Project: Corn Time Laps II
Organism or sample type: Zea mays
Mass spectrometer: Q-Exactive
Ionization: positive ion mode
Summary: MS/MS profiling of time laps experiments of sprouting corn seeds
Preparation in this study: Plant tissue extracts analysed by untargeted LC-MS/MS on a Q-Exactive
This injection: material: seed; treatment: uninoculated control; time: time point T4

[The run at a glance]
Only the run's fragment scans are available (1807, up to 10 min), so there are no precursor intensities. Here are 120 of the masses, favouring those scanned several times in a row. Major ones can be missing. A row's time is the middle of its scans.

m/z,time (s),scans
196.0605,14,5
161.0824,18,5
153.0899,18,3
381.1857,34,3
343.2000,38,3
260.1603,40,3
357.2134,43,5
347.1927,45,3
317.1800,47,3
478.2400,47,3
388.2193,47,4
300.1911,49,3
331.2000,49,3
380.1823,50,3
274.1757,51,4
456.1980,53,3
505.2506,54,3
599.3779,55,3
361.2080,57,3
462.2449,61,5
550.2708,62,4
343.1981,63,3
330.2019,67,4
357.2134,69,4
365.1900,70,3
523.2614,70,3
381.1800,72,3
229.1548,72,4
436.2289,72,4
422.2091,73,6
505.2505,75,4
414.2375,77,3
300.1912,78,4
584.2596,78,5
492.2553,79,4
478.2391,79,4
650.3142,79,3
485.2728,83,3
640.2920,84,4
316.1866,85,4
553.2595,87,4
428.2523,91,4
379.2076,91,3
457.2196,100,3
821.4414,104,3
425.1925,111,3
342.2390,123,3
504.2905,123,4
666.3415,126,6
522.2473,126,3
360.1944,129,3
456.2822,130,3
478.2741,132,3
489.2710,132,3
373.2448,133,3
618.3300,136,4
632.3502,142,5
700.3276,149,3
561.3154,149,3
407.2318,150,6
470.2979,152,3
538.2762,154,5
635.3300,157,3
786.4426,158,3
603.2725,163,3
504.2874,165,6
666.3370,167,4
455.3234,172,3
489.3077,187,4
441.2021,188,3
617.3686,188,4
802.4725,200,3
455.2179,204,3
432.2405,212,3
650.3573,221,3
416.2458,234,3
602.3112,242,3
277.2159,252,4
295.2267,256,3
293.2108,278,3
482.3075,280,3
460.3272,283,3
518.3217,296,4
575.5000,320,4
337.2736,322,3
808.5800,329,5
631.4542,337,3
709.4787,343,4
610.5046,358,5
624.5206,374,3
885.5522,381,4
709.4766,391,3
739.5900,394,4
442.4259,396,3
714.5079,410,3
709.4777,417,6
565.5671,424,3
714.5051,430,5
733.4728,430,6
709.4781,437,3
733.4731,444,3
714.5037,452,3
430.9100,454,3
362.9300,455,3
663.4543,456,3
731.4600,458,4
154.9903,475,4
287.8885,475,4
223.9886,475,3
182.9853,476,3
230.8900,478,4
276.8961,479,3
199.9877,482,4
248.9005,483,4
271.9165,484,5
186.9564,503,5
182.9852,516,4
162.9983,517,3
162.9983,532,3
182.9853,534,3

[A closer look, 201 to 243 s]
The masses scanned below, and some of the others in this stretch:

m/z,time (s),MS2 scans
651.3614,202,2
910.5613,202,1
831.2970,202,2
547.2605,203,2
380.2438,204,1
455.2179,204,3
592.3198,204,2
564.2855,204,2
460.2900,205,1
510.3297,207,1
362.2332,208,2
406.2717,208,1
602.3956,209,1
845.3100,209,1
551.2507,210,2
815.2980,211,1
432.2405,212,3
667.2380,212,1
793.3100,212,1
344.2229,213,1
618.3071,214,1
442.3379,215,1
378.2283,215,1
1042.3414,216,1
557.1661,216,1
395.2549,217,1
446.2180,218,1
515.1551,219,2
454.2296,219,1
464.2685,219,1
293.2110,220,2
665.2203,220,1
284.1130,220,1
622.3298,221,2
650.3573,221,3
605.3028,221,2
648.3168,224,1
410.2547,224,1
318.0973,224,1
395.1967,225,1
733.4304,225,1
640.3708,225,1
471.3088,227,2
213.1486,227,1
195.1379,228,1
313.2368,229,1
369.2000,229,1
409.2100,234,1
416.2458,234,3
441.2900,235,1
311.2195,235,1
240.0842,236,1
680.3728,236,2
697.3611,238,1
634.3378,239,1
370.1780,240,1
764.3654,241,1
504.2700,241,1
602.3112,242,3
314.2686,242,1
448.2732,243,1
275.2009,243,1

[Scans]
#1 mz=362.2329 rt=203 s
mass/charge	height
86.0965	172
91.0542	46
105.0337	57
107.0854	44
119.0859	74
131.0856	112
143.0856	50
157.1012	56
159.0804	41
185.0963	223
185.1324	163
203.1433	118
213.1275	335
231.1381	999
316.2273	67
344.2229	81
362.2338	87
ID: Ion C21H32NO4+, likely [M+H]+ of C21H31NO4; structure open. (p = 0.78).
Fragment ions:
- 362.2338: C21H32NO4+ (precursor)
- 344.2229: C21H30NO3+ (loss of H2O)
- 316.2273: C20H30NO2+ (loss of CH2O2)
- 231.1381: C15H19O2+ (loss of C6H13NO2)
- 213.1275: C15H17O+ (loss of C6H15NO3)
- 203.1433: C14H19O+ (loss of C7H13NO3)
- 185.1324: C14H17+ (loss of C7H15NO4)
- 185.0963: C13H13O+ (loss of C8H19NO3)
- 159.0804: C11H11O+
- 157.1012: C12H13+
- 143.0856: C11H11+
- 131.0856: C10H11+
- 119.0859: C9H11+
- 107.0854: C8H11+
- 105.0337: C7H5O+
- 91.0542: C7H7+
- 86.0965: C5H12N+

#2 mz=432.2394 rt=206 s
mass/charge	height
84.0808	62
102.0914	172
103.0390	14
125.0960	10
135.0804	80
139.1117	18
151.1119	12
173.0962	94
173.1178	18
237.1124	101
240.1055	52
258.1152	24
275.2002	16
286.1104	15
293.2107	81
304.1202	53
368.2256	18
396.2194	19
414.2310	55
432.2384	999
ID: Ion C24H34NO6+, likely [M+H]+ of C24H33NO6; structure open. (p = 0.89). Class: Benzene and substituted derivatives.
Fragment ions:
- 432.2384: C24H34NO6+ (precursor)
- 396.2194: C24H30NO4+ (loss of 2 H2O)
- 293.2107: C18H29O3+ (loss of C6H5NO3)
- 275.2002: C18H27O2+ (loss of C6H7NO4)
- 237.1124: C13H17O4+ (loss of C11H17NO2)
- 173.1178: C9H17O3+
- 173.0962: C12H13O+
- 151.1119: C10H15O+
- 139.1117: C9H15O+
- 135.0804: C9H11O+
- 125.0960: C8H13O+
- 103.0390: C4H7O3+
- 102.0914: C5H12NO+
- 84.0808: C5H10N+

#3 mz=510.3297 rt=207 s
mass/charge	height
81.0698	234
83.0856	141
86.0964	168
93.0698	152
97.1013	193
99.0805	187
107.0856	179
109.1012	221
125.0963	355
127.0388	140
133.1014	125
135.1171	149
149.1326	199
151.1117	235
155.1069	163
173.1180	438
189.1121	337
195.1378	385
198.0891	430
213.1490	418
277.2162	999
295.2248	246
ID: Fragments with one fitting formula: 173.1180 C9H17O3+, 155.1069 C9H15O2+, 149.1326 C11H17+, 135.1171 C10H15+, 133.1014 C10H13+, 109.1012 C8H13+, 107.0856 C8H11+, 97.1013 C7H13+, 93.0698 C7H9+, 86.0964 C5H12N+, 83.0856 C6H11+, 81.0698 C6H9+.

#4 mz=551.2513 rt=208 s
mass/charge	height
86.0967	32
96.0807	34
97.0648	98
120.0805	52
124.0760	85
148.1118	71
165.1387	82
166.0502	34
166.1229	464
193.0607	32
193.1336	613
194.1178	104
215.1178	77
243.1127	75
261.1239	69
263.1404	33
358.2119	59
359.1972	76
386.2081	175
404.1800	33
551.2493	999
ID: Best ion formula, uncertain: C29H35N4O7+. (p = 0.51).
Fragment ions:
- 551.2493: C29H35N4O7+ (precursor)
- 404.1800: C20H26N3O6+ (loss of C9H9NO)
- 386.2081: C21H28N3O4+ (loss of C8H7NO3)
- 359.1972: C20H27N2O4+ (loss of C9H8N2O3)
- 358.2119: C20H28N3O3+ (loss of C9H7NO4)
- 263.1404: C14H19N2O3+
- 261.1239: C14H17N2O3+
- 243.1127: C14H15N2O2+
- 215.1178: C13H15N2O+
- 194.1178: C11H16NO2+
- 193.1336: C11H17N2O+
- 193.0607: C9H9N2O3+
- 166.1229: C10H16NO+
- 166.0502: C8H8NO3+
- 165.1387: C10H17N2+
- 148.1118: C10H14N+
- 124.0760: C7H10NO+
- 120.0805: C8H10N+
- 97.0648: C6H9O+
- 96.0807: C6H10N+
- 86.0967: C5H12N+

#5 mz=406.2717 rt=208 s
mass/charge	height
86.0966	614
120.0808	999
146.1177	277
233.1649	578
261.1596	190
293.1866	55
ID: Ion C22H36N3O4+, likely [M+H]+ of C22H35N3O4; structure open. (p = 0.99).
Fragment ions:
- 293.1866: C16H25N2O3+ (loss of C6H11NO)
- 261.1596: C15H21N2O2+ (loss of C7H15NO2)
- 233.1649: C14H21N2O+ (loss of C8H15NO3)
- 146.1177: C7H16NO2+
- 120.0808: C8H10N+
- 86.0966: C5H12N+

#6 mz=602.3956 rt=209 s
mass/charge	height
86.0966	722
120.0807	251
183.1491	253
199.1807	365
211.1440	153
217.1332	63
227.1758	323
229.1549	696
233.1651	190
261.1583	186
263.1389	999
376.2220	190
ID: Fragments with one fitting formula: 120.0807 C8H10N+, 86.0966 C5H12N+. Tentative formulas, best first: C37H52N3O4+ 0.12.

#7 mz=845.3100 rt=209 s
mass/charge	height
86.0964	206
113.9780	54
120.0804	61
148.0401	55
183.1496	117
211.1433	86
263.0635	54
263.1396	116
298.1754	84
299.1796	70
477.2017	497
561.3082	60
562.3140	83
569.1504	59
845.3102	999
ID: Fragments with one fitting formula: 120.0804 C8H10N+, 86.0964 C5H12N+.

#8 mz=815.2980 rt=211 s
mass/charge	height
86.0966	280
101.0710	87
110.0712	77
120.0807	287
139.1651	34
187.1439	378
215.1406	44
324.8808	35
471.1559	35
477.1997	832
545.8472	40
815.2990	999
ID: Fragments with one fitting formula: 120.0807 C8H10N+, 101.0710 C4H9N2O+, 86.0966 C5H12N+.

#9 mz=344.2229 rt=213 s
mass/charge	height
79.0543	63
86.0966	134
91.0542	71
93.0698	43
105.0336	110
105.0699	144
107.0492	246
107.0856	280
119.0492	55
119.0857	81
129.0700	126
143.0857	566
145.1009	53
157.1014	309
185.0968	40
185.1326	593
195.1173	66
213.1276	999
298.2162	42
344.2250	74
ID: Appears at about the same time as scan 1, and together they fit one molecule, C21H31NO4, as [M+H]+ there and [M+H-H2O]+ here. The ion is then C21H30NO3+.
Fragment ions:
- 344.2250: C21H30NO3+ (precursor)
- 298.2162: C20H28NO+ (loss of CH2O2)
- 213.1276: C15H17O+ (loss of C6H13NO2)
- 195.1173: C15H15+ (loss of C6H15NO3)
- 185.1326: C14H17+ (loss of C7H13NO3)
- 185.0968: C13H13O+ (loss of C8H17NO2)
- 157.1014: C12H13+ (loss of C9H17NO3)
- 145.1009: C11H13+ (loss of C10H17NO3)
- 143.0857: C11H11+
- 129.0700: C10H9+
- 119.0857: C9H11+
- 119.0492: C8H7O+
- 107.0856: C8H11+
- 107.0492: C7H7O+
- 105.0699: C8H9+
- 105.0336: C7H5O+
- 93.0698: C7H9+
- 91.0542: C7H7+
- 86.0966: C5H12N+
- 79.0543: C6H7+

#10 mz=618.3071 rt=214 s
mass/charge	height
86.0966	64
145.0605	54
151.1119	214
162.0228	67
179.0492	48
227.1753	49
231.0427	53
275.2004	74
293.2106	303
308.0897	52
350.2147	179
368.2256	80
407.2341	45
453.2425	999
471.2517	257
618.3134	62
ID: Ion C28H48N3O10S+, likely [M+H]+ of C28H47N3O10S; structure open. (p = 0.82).
Structure candidates for C28H47N3O10S [M+H]+, most likely first:
- CCCCCC(O)C(C=CC(=O)CCCCCCCC(=O)O)SCC(NC(=O)CCC(N)C(=O)O)C(=O)NCC(=O)O (in silico), p=0.11
- other, p=0.89
Fragment ions:
- 368.2256: C20H34NO3S+
- 350.2147: C20H32NO2S+
- 308.0897: C10H18N3O6S+
- 293.2106: C18H29O3+
- 275.2004: C18H27O2+
- 231.0427: C8H11N2O4S+
- 227.1753: C12H23N2O2+
- 162.0228: C5H8NO3S+
- 151.1119: C10H15O+
- 145.0605: C5H9N2O3+
- 86.0966: C5H12N+

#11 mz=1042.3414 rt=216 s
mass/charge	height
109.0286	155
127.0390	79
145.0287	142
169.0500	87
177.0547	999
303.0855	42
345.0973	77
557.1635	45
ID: Ion C46H60NO26+, likely [M+NH4]+ of C46H56O26; structure open. (p = 0.83). Class: Carboxylic acids and derivatives.
Fragment ions:
- 345.0973: C18H17O7+
- 303.0855: C16H15O6+
- 177.0547: C10H9O3+
- 169.0500: C8H9O4+
- 145.0287: C9H5O2+
- 127.0390: C6H7O3+
- 109.0286: C6H5O2+

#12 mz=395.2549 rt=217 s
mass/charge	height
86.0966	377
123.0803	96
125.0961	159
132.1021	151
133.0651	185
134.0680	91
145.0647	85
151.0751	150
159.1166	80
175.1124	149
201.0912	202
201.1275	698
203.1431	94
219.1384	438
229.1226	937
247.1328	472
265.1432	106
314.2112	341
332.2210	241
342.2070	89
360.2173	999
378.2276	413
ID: Best ion formula, uncertain: C21H35N2O5+. (p = 0.66).
Fragment ions:
- 378.2276: C21H32NO5+ (loss of NH3)
- 360.2173: C21H30NO4+ (loss of H2O + NH3)
- 342.2070: C21H28NO3+ (loss of 2 H2O + NH3)
- 332.2210: C20H30NO3+ (loss of CH5NO2)
- 314.2112: C20H28NO2+
- 265.1432: C15H21O4+ (loss of C6H14N2O)
- 247.1328: C15H19O3+ (loss of C6H16N2O2)
- 219.1384: C14H19O2+ (loss of C7H16N2O3)
- 203.1431: C14H19O+ (loss of C7H16N2O4)
- 201.1275: C14H17O+ (loss of C7H18N2O4)
- 201.0912: C13H13O2+
- 175.1124: C12H15O+
- 159.1166: C12H15+
- 151.0751: C9H11O2+
- 145.0647: C10H9O+
- 133.0651: C9H9O+
- 132.1021: C6H14NO2+
- 125.0961: C8H13O+
- 123.0803: C8H11O+
- 86.0966: C5H12N+

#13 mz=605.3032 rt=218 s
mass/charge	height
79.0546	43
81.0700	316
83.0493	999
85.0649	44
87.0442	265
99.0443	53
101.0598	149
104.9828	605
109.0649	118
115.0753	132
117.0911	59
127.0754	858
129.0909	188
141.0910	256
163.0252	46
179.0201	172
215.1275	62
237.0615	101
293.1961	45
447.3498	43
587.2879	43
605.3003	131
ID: Fragments with one fitting formula: 99.0443 C5H7O2+, 87.0442 C4H7O2+, 81.0700 C6H9+. Tentative formulas, best first: C26H45N4O12+ 0.08.

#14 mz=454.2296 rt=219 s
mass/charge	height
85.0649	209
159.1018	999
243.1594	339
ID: Ion C19H36NO11+, likely [M+NH4]+ of C19H32O11; structure open. (p = 0.99).
Fragment ions:
- 243.1594: C13H23O4+
- 159.1018: C8H15O3+
- 85.0649: C5H9O+

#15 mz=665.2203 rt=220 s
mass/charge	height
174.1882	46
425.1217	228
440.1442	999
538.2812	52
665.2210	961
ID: Ion C33H38NaO13+, likely [M+Na]+ of C33H38O13; structure open. This scan alone may not settle the call. (p = 0.89).
Structure candidates for C33H38O13 [M+Na]+, most likely first:
- HDPP-syringaresinol, COc1cc(C(=O)C(CO)Oc2c(OC)cc(C3OCC4C(c5cc(OC)c(O)c(OC)c5)OCC34)cc2OC)cc(OC)c1O (in silico), p=0.18
- other, p=0.82

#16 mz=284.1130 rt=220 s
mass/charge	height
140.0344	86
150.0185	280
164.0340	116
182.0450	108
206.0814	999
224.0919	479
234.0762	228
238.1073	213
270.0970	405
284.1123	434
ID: Ion C13H18NO6+, likely [M+H]+ of C13H17NO6; structure open. (p = 0.99).
Structure candidates for C13H17NO6 [M+H]+, most likely first:
- COC(=O)C1C(=O)C(=CNCC(=O)O)C(=O)CC1(C)C, p=0.14
- other, p=0.86
Fragment ions:
- 284.1123: C13H18NO6+ (precursor)
- 270.0970: C12H16NO6+ (loss of CH2)
- 238.1073: C12H16NO4+ (loss of CH2O2)
- 234.0762: C12H12NO4+
- 224.0919: C11H14NO4+ (loss of C2H4O2)
- 206.0814: C11H12NO3+ (loss of C2H6O3)
- 182.0450: C8H8NO4+ (loss of C5H10O2)
- 164.0340: C8H6NO3+ (loss of C5H12O3)
- 150.0185: C7H4NO3+ (loss of C6H14O3)
- 140.0344: C6H6NO3+ (loss of C7H12O3)

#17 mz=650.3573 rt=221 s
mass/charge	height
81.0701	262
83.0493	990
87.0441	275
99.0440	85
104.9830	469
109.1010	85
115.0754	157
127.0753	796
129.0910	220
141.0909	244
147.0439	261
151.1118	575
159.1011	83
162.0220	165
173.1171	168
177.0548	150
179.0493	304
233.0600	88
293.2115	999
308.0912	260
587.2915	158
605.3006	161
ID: Precursor loses C2H7N to 605.3006. Fragments with one fitting formula: 109.1010 C8H13+, 87.0441 C4H7O2+, 81.0701 C6H9+.

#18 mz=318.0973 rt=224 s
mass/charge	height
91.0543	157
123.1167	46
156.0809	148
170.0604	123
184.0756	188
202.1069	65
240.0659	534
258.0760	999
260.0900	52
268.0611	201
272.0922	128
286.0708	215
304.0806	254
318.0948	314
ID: Ion C16H16NO6+, likely [M+H]+ of C16H15NO6; structure open. (p = 0.96).
Fragment ions:
- 318.0948: C16H16NO6+ (precursor)
- 304.0806: C15H14NO6+ (loss of CH2)
- 286.0708: C15H12NO5+ (loss of CH4O)
- 272.0922: C15H14NO4+ (loss of CH2O2)
- 268.0611: C15H10NO4+
- 258.0760: C14H12NO4+ (loss of C2H4O2)
- 240.0659: C14H10NO3+ (loss of C2H6O3)
- 184.0756: C12H10NO+ (loss of C4H6O5)
- 170.0604: C11H8NO+ (loss of C5H8O5)
- 156.0809: C11H10N+ (loss of C5H6O6)
- 91.0543: C7H7+

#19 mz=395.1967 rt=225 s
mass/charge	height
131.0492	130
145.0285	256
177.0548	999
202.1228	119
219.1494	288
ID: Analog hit: Diferuloyl putrescine | COc1cc(C=CC(=O)NCCCCNC(=O)C=Cc2ccc(O)c(OC)c2)ccc1O | [M+H]+ | delta -46.0055 | -CH2O2. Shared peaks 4, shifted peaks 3. Likely C23H26N2O4, observed as [M+H]+. The link is tentative.
Fragment ions:
- 219.1494: C13H19N2O+ (loss of C10H8O3)
- 202.1228: C13H16NO+ (loss of C10H11NO3)
- 177.0548: C10H9O3+
- 145.0285: C9H5O2+
- 131.0492: C9H7O+

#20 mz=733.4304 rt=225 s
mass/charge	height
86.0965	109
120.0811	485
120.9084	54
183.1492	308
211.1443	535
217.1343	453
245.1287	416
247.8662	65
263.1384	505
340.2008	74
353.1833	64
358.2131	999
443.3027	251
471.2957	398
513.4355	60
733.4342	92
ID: Ion C40H57N6O7+, likely [M+H]+ of C40H56N6O7; structure open. (p = 0.72).
Fragment ions:
- 733.4342: C40H57N6O7+ (precursor)
- 471.2957: C26H39N4O4+
- 358.2131: C20H28N3O3+
- 263.1384: C14H19N2O3+
- 245.1287: C14H17N2O2+
- 217.1343: C13H17N2O+
- 211.1443: C11H19N2O2+
- 183.1492: C10H19N2O+
- 120.0811: C8H10N+
- 86.0965: C5H12N+

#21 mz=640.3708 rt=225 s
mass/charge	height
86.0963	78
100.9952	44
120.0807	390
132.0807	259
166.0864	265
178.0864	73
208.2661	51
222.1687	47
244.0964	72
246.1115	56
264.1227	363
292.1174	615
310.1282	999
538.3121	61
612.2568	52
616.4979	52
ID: Fragments with one fitting formula: 132.0807 C9H10N+, 120.0807 C8H10N+, 86.0963 C5H12N+. Tentative formulas, best first: C33H54NO11+ 0.22.

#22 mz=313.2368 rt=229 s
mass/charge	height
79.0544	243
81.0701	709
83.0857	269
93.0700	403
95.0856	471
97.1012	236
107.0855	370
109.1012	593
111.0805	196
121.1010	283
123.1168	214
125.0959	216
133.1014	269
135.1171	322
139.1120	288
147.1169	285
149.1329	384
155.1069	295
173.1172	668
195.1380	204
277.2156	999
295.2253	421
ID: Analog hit: FA 18:2;O3 | [M+H-H2O]+ | delta +2.0157 | +H2. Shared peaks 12, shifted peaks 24. That gives C18H33O4+. Most simply two more hydrogens (a reduced form), position undetermined. The link is tentative.
Fragment ions:
- 295.2253: C18H31O3+ (loss of H2O)
- 277.2156: C18H29O2+ (loss of 2 H2O)
- 195.1380: C12H19O2+ (loss of C6H14O2)
- 149.1329: C11H17+ (loss of C7H16O4)
- 147.1169: C11H15+
- 139.1120: C9H15O+ (loss of C9H18O3)
- 135.1171: C10H15+ (loss of C8H18O4)
- 133.1014: C10H13+
- 125.0959: C8H13O+ (loss of C10H20O3)
- 123.1168: C9H15+ (loss of C9H18O4)
- 121.1010: C9H13+ (loss of C9H20O4)
- 111.0805: C7H11O+
- 109.1012: C8H13+
- 107.0855: C8H11+
- 97.1012: C7H13+
- 95.0856: C7H11+
- 93.0700: C7H9+
- 83.0857: C6H11+
- 81.0701: C6H9+
- 79.0544: C6H7+

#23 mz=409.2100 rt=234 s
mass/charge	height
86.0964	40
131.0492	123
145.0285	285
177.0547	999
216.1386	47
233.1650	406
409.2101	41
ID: Ion C24H29N2O4+, likely [M+H]+ of C24H28N2O4; structure open. (p = 0.99).
Structure candidates for C24H28N2O4 [M+H]+, most likely first:
- COc1cc(C=CC(=O)NCCCCCNC(=O)C=Cc2ccccc2)ccc1O (in silico), p=0.17
- COc1cc(C=CC(=O)N(CCCCCN)C(=O)C=Cc2ccccc2)ccc1O (in silico), p=0.04
- other, p=0.79
Fragment ions:
- 409.2101: C24H29N2O4+ (precursor)
- 233.1650: C14H21N2O+ (loss of C10H8O3)
- 216.1386: C14H18NO+ (loss of C10H11NO3)
- 177.0547: C10H9O3+
- 145.0285: C9H5O2+
- 131.0492: C9H7O+
- 86.0964: C5H12N+

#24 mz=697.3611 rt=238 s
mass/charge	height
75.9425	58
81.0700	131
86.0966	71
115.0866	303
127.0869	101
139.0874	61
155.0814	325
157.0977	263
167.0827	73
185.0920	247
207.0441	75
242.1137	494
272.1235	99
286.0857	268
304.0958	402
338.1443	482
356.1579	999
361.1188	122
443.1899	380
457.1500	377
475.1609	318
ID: Fragments with one fitting formula: 139.0874 C7H11N2O+, 127.0869 C6H11N2O+, 115.0866 C5H11N2O+, 86.0966 C5H12N+, 81.0700 C6H9+.

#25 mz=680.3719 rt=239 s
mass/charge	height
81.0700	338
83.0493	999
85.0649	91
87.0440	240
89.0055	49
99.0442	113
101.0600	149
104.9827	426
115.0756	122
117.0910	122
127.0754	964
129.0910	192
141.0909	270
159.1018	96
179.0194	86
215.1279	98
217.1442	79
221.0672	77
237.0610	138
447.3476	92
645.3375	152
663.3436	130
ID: Precursor loses NH3 to 663.3436, H2O + NH3 to 645.3375. Fragments with one fitting formula: 159.1018 C8H15O3+, 115.0756 C6H11O2+, 101.0600 C5H9O2+, 87.0440 C4H7O2+, 81.0700 C6H9+. Tentative formulas, best first: C34H54N3O11+ 0.12.

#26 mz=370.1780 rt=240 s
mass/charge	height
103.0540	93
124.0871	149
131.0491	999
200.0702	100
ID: Fragments with one fitting formula: 103.0540 C8H7+. Tentative formulas, best first: C20H24N3O4+ 0.10.

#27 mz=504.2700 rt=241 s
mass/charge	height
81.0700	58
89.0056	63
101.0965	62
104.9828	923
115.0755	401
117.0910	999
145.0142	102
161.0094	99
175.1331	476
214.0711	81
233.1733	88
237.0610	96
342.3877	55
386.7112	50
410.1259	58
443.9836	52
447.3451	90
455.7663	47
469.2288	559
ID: Fragments with one fitting formula: 145.0142 C5H5O5+, 101.0965 C6H13O+, 81.0700 C6H9+.

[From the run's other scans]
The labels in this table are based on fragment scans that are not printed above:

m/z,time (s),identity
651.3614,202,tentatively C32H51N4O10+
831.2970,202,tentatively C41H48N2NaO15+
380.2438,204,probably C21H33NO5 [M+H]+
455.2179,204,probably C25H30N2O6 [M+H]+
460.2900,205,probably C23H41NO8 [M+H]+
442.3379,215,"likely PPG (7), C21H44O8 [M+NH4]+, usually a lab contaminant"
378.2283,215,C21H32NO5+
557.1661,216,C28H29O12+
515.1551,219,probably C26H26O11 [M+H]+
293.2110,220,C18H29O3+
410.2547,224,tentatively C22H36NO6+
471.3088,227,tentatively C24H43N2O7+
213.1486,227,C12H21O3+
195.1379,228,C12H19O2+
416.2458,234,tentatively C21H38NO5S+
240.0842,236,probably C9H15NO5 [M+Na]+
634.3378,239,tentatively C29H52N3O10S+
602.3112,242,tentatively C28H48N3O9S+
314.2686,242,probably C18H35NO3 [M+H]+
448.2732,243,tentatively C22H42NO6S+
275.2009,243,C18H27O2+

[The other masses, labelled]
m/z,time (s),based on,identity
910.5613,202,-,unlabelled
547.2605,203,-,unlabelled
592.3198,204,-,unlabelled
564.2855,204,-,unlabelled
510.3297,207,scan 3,unlabelled
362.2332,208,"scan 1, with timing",probably [M+H-H2O]+ of the molecule that gives 380.2438 (C21H33NO5)
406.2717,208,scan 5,probably C22H35N3O4 [M+H]+
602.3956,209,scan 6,unlabelled
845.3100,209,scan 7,unlabelled
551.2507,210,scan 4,tentatively C29H35N4O7+
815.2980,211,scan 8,unlabelled
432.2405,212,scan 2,probably C24H33NO6 [M+H]+
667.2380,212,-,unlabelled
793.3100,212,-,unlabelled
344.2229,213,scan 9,C21H30NO3+
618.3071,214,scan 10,probably C28H47N3O10S [M+H]+
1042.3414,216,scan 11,probably C46H56O26 [M+NH4]+
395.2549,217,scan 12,tentatively C21H35N2O5+
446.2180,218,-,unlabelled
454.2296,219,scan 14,probably C19H32O11 [M+NH4]+
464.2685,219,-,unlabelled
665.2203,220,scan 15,probably C33H38O13 [M+Na]+
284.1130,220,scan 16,probably C13H17NO6 [M+H]+
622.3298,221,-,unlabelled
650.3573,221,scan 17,unlabelled
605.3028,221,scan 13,unlabelled
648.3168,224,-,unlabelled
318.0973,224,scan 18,probably C16H15NO6 [M+H]+
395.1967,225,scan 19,probably C23H26N2O4 [M+H]+
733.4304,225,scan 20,probably C40H56N6O7 [M+H]+
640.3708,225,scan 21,unlabelled
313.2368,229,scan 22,C18H33O4+
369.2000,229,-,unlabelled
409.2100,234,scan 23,probably C24H28N2O4 [M+H]+
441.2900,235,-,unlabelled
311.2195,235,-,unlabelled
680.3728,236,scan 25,unlabelled
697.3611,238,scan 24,unlabelled
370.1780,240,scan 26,unlabelled
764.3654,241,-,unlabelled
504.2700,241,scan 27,unlabelled

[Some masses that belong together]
- At 204 s, 2 masses probably come from one molecule, C21H33NO5: 380.2438 [M+H]+ and 362.2332 [M+H-H2O]+.